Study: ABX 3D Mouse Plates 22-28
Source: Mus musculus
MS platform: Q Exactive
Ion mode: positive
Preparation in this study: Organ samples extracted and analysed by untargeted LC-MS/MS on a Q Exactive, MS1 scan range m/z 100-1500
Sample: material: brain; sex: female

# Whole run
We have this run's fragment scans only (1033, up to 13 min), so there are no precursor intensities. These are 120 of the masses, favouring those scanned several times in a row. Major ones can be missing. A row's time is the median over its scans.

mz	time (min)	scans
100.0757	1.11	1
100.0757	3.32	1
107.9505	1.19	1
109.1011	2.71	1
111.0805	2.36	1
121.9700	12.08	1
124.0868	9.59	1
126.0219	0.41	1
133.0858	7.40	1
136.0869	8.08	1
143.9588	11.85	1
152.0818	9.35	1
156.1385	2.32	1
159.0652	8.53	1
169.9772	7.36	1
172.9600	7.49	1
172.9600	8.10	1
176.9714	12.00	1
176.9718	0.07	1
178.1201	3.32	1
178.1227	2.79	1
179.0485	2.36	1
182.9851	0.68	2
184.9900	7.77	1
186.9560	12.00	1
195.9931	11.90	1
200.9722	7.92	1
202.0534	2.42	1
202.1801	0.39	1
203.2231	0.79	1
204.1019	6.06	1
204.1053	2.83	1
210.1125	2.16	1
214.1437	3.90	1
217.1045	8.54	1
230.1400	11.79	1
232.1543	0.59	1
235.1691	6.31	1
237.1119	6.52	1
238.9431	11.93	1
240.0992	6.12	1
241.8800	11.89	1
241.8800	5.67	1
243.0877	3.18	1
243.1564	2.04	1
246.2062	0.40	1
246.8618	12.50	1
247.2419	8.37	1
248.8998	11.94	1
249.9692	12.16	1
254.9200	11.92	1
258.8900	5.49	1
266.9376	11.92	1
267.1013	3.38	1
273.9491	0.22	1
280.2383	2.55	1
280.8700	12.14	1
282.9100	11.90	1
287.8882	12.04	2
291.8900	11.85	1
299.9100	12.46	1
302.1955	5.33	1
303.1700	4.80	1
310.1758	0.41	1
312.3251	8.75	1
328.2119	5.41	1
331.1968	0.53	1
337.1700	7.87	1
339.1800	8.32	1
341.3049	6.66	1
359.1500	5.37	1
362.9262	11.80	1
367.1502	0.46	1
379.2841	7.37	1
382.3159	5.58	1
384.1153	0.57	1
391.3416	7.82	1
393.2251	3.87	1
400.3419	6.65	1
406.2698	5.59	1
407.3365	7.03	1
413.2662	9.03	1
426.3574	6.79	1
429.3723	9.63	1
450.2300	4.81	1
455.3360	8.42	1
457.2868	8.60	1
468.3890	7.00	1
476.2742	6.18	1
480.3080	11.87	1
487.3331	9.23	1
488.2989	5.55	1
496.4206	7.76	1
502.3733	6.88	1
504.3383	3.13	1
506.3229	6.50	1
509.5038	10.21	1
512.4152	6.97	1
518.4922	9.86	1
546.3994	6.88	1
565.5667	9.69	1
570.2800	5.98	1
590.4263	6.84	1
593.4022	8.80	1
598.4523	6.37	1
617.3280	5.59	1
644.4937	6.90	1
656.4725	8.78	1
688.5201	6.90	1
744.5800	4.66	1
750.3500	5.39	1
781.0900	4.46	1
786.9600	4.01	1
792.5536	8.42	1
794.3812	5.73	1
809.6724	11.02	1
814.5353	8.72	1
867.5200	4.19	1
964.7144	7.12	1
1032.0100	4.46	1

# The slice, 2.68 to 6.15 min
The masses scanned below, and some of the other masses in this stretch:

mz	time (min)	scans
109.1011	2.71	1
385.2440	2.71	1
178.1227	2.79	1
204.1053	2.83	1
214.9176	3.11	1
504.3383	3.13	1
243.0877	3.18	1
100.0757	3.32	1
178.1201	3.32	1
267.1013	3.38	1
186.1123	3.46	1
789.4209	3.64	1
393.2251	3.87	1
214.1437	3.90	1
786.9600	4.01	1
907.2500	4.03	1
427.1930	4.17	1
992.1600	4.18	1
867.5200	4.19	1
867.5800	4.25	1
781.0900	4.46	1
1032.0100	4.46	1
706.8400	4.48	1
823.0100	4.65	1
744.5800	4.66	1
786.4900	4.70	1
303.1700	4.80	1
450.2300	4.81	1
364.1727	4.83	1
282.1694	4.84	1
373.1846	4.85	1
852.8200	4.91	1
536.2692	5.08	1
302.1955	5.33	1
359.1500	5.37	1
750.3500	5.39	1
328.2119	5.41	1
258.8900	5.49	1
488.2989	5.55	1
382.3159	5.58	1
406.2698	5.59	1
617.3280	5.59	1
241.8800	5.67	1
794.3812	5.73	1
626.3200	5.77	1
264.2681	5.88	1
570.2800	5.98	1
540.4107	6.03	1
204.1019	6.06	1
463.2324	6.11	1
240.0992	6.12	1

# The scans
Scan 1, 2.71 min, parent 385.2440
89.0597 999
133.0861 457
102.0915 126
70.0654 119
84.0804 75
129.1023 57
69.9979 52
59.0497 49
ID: Ranked ion formulas (unconfirmed): C18H33N4O5+ 0.74. The first would be C18H32N4O5 as [M+H]+. If C18H33N4O5+: fragments: 129.1023 C6H13N2O+, 102.0915 C5H12NO+, 84.0804 C5H10N+, 70.0654 C4H8N+, 59.0497 C3H7O+.

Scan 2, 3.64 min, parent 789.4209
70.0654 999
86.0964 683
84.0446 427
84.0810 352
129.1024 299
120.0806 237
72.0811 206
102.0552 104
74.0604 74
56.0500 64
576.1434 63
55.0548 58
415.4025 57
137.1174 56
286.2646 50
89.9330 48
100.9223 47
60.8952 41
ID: By mass alone: 129.1024 C6H13N2O+, 120.0806 C8H10N+, 102.0552 C4H8NO2+, 86.0964 C5H12N+, 84.0810 C5H10N+, 84.0446 C4H6NO+, 74.0604 C3H8NO+, 72.0811 C4H10N+, 70.0654 C4H8N+, 56.0500 C3H6N+, 55.0548 C4H7+.

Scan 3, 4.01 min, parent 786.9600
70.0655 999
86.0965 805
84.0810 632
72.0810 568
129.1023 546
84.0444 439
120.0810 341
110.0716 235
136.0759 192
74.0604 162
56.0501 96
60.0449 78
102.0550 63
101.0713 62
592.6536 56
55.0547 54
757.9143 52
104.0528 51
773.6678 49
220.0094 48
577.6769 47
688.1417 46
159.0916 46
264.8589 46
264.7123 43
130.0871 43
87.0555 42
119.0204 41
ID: By mass alone: 136.0759 C8H10NO+, 129.1023 C6H13N2O+, 120.0810 C8H10N+, 102.0550 C4H8NO2+, 101.0713 C4H9N2O+, 86.0965 C5H12N+, 84.0810 C5H10N+, 84.0444 C4H6NO+, 74.0604 C3H8NO+, 72.0810 C4H10N+, 70.0655 C4H8N+, 60.0449 C2H6NO+, 56.0501 C3H6N+, 55.0547 C4H7+.

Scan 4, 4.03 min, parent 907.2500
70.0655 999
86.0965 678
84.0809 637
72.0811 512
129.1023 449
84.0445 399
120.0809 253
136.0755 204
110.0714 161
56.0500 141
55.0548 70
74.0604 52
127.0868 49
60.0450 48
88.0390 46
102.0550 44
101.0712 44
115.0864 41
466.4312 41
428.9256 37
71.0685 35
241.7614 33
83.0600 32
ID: By mass alone: 136.0755 C8H10NO+, 129.1023 C6H13N2O+, 120.0809 C8H10N+, 110.0714 C5H8N3+, 86.0965 C5H12N+, 84.0809 C5H10N+, 84.0445 C4H6NO+, 74.0604 C3H8NO+, 72.0811 C4H10N+, 70.0655 C4H8N+, 56.0500 C3H6N+, 55.0548 C4H7+.

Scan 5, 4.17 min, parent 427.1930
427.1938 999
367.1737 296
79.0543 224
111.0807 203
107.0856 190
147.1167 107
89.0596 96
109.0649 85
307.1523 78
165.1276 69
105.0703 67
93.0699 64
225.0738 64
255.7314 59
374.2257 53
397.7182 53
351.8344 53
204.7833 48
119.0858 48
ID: Likely formula C19H32O9 ([M+Na]+, ion C19H32NaO9+). This scan alone may not settle the call. Estimated probability 0.85.
Annotated peaks: 427.1938 C19H32NaO9+ precursor | 367.1737 C17H28NaO7+ | 307.1523 C15H24NaO5+ | 225.0738 C9H14NaO5+ | 165.1276 C11H17O+ | 147.1167 C11H15+ | 119.0858 C9H11+ | 111.0807 C7H11O+ | 109.0649 C7H9O+ | 107.0856 C8H11+ | 105.0703 C8H9+ | 93.0699 C7H9+ | 89.0596 C4H9O2+ | 79.0543 C6H7+

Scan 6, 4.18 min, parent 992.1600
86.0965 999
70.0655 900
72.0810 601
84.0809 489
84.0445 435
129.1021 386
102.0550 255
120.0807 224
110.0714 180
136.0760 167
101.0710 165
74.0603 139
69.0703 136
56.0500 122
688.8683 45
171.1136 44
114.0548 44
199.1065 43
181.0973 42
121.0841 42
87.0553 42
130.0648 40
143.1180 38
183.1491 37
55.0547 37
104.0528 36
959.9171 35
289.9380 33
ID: By mass alone: 136.0760 C8H10NO+, 129.1021 C6H13N2O+, 120.0807 C8H10N+, 110.0714 C5H8N3+, 102.0550 C4H8NO2+, 101.0710 C4H9N2O+, 86.0965 C5H12N+, 84.0809 C5H10N+, 84.0445 C4H6NO+, 74.0603 C3H8NO+, 72.0810 C4H10N+, 70.0655 C4H8N+, 69.0703 C5H9+, 56.0500 C3H6N+.

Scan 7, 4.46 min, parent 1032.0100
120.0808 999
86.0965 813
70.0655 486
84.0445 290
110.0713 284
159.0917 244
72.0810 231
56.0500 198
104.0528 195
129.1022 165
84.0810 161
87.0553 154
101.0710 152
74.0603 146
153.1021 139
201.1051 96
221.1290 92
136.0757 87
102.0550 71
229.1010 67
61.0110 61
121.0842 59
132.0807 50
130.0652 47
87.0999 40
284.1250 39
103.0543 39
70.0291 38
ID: By mass alone: 159.0917 C10H11N2+, 153.1021 C8H13N2O+, 136.0757 C8H10NO+, 129.1022 C6H13N2O+, 120.0808 C8H10N+, 110.0713 C5H8N3+, 102.0550 C4H8NO2+, 101.0710 C4H9N2O+, 87.0553 C3H7N2O+, 86.0965 C5H12N+, 84.0810 C5H10N+, 84.0445 C4H6NO+, 74.0603 C3H8NO+, 72.0810 C4H10N+, 70.0655 C4H8N+, 56.0500 C3H6N+.

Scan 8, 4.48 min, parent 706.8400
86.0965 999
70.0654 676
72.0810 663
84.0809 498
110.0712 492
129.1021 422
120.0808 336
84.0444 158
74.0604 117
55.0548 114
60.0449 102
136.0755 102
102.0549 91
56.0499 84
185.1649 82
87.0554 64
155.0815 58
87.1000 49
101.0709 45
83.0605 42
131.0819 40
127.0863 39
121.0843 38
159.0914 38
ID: By mass alone: 155.0815 C7H11N2O2+, 136.0755 C8H10NO+, 129.1021 C6H13N2O+, 120.0808 C8H10N+, 110.0712 C5H8N3+, 102.0549 C4H8NO2+, 87.0554 C3H7N2O+, 86.0965 C5H12N+, 84.0809 C5H10N+, 84.0444 C4H6NO+, 74.0604 C3H8NO+, 72.0810 C4H10N+, 70.0654 C4H8N+, 60.0449 C2H6NO+, 56.0499 C3H6N+, 55.0548 C4H7+.

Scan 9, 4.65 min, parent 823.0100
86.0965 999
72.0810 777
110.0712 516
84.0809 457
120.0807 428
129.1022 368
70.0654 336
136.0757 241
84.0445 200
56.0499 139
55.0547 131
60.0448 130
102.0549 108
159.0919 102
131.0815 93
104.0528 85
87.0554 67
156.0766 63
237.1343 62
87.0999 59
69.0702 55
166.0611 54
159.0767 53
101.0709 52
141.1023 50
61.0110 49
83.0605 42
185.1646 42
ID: By mass alone: 159.0919 C10H11N2+, 159.0767 C6H11N2O3+, 156.0766 C6H10N3O2+, 141.1023 C7H13N2O+, 136.0757 C8H10NO+, 131.0815 C5H11N2O2+, 129.1022 C6H13N2O+, 120.0807 C8H10N+, 110.0712 C5H8N3+, 102.0549 C4H8NO2+, 101.0709 C4H9N2O+, 87.0554 C3H7N2O+, 86.0965 C5H12N+, 84.0809 C5H10N+, 84.0445 C4H6NO+, 72.0810 C4H10N+, 70.0654 C4H8N+, 69.0702 C5H9+, 60.0448 C2H6NO+, 56.0499 C3H6N+, 55.0547 C4H7+.

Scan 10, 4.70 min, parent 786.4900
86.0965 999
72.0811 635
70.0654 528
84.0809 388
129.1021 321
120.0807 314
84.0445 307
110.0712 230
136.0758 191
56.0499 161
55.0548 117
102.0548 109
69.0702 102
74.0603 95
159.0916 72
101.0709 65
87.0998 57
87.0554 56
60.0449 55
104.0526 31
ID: By mass alone: 159.0916 C10H11N2+, 136.0758 C8H10NO+, 129.1021 C6H13N2O+, 120.0807 C8H10N+, 110.0712 C5H8N3+, 102.0548 C4H8NO2+, 101.0709 C4H9N2O+, 87.0554 C3H7N2O+, 86.0965 C5H12N+, 84.0809 C5H10N+, 84.0445 C4H6NO+, 74.0603 C3H8NO+, 72.0811 C4H10N+, 70.0654 C4H8N+, 69.0702 C5H9+, 60.0449 C2H6NO+, 56.0499 C3H6N+, 55.0548 C4H7+.

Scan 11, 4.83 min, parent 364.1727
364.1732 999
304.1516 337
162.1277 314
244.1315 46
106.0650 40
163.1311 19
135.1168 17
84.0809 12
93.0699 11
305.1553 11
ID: Best ion formula, uncertain: C17H27NNaO6+. Estimated probability 0.71.
Annotated peaks: 364.1732 C17H27NNaO6+ precursor | 304.1516 C15H23NNaO4+ | 244.1315 C13H19NNaO2+ | 162.1277 C11H16N+ | 135.1168 C10H15+ | 106.0650 C7H8N+

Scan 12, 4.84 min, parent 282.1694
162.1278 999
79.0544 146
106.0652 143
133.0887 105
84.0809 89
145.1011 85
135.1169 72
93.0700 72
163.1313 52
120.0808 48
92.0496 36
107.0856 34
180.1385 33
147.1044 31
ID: Likely formula C15H23NO4 ([M+H]+, ion C15H24NO4+). Estimated probability 0.86.
Annotated peaks: 162.1278 C11H16N+ | 145.1011 C11H13+ | 135.1169 C10H15+ | 120.0808 C8H10N+ | 106.0652 C7H8N+ | 93.0700 C7H9+ | 84.0809 C5H10N+ | 79.0544 C6H7+

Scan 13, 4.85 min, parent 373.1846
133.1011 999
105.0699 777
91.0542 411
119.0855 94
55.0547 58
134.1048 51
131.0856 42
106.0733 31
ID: Best ion formula, uncertain: C18H29O8+. This scan alone may not settle the call. Estimated probability 0.56.
Annotated peaks: 133.1011 C10H13+ | 131.0856 C10H11+ | 119.0855 C9H11+ | 105.0699 C8H9+ | 91.0542 C7H7+ | 55.0547 C4H7+

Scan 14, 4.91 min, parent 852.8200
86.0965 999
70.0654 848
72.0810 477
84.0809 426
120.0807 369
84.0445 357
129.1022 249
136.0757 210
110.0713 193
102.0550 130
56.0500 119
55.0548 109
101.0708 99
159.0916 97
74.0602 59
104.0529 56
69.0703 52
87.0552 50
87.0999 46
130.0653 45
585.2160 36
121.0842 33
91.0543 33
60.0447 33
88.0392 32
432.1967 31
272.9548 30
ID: By mass alone: 159.0916 C10H11N2+, 136.0757 C8H10NO+, 129.1022 C6H13N2O+, 120.0807 C8H10N+, 110.0713 C5H8N3+, 102.0550 C4H8NO2+, 101.0708 C4H9N2O+, 87.0552 C3H7N2O+, 86.0965 C5H12N+, 84.0809 C5H10N+, 84.0445 C4H6NO+, 74.0602 C3H8NO+, 72.0810 C4H10N+, 70.0654 C4H8N+, 69.0703 C5H9+, 56.0500 C3H6N+, 55.0548 C4H7+.

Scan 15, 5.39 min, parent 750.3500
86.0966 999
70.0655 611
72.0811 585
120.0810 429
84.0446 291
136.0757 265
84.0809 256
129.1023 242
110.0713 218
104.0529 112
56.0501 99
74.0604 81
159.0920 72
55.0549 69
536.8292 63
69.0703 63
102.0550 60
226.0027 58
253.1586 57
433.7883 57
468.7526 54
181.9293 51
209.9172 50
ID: By mass alone: 159.0920 C10H11N2+, 136.0757 C8H10NO+, 129.1023 C6H13N2O+, 120.0810 C8H10N+, 110.0713 C5H8N3+, 102.0550 C4H8NO2+, 86.0966 C5H12N+, 84.0809 C5H10N+, 84.0446 C4H6NO+, 74.0604 C3H8NO+, 72.0811 C4H10N+, 70.0655 C4H8N+, 69.0703 C5H9+, 56.0501 C3H6N+, 55.0549 C4H7+.

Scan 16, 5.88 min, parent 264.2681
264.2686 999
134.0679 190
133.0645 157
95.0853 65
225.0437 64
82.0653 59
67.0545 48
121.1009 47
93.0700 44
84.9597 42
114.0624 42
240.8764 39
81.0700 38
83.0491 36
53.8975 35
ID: Ion formula C18H34N+; adduct and structure open. This ion alone may not settle the call.

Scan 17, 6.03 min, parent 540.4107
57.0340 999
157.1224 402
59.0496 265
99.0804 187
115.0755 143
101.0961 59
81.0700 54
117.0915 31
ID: Likely formula C27H54O9 ([M+NH4]+, ion C27H58NO9+). Estimated probability 0.89. Likely class: Organooxygen compounds.
Chance of each structure for C27H54O9 [M+NH4]+: C=CCOCC(C)OCC(C)OCC(C)OCC(C)OCC(C)OCC(C)OCC(C)OCC(C)O (in silico): 19% | C=CCOC(C)COC(C)COC(C)COC(C)COC(C)COC(C)COC(C)COC(C)CO (in silico): 3% | none of these: 78%
Annotated peaks: 157.1224 C9H17O2+ | 115.0755 C6H11O2+ | 101.0961 C6H13O+ | 99.0804 C6H11O+ | 81.0700 C6H9+ | 59.0496 C3H7O+ | 57.0340 C3H5O+

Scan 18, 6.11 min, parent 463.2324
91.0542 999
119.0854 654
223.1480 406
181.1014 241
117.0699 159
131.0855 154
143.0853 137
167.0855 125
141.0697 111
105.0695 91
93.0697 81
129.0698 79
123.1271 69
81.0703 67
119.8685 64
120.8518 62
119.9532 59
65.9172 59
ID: Best ion formula, uncertain: C25H35O8+. Estimated probability 0.89.
Annotated peaks: 223.1480 C17H19+ | 181.1014 C14H13+ | 167.0855 C13H11+ | 143.0853 C11H11+ | 141.0697 C11H9+ | 131.0855 C10H11+ | 129.0698 C10H9+ | 119.0854 C9H11+ | 117.0699 C9H9+ | 105.0695 C8H9+ | 93.0697 C7H9+ | 91.0542 C7H7+ | 81.0703 C6H9+

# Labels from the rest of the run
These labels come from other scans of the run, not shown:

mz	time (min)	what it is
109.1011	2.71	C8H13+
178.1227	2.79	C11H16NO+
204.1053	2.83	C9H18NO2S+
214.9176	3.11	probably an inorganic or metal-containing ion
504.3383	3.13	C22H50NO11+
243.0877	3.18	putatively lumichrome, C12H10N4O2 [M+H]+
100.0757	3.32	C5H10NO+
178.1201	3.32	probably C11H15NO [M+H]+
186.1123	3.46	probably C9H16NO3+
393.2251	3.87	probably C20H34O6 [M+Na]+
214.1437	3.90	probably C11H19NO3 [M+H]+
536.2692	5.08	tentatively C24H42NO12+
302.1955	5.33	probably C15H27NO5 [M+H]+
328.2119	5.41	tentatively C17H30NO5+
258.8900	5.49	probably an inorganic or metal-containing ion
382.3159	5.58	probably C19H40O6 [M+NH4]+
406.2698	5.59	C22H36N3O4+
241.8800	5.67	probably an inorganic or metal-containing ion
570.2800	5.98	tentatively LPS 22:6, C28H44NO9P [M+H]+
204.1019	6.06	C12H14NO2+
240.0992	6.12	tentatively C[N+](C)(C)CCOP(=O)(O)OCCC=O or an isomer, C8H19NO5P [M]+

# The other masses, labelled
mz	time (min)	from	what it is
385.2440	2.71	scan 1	unassigned
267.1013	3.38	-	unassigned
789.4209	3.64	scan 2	unassigned
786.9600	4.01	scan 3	unassigned
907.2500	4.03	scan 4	unassigned
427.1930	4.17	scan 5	probably C19H32O9 [M+Na]+
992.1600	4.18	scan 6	unassigned
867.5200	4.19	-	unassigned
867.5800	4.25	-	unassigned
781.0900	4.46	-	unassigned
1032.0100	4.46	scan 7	unassigned
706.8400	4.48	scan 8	unassigned
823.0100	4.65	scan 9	unassigned
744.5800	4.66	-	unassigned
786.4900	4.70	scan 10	unassigned
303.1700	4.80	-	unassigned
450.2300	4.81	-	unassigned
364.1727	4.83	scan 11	tentatively C17H27NNaO6+
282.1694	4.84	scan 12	probably C15H23NO4 [M+H]+
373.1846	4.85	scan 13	tentatively C18H29O8+
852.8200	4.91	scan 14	unassigned
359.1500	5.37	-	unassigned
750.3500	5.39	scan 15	unassigned
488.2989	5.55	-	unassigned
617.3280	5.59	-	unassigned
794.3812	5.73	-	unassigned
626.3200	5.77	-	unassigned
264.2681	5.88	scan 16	probably C18H34N+
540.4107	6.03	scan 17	probably C27H54O9 [M+NH4]+
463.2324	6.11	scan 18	tentatively C25H35O8+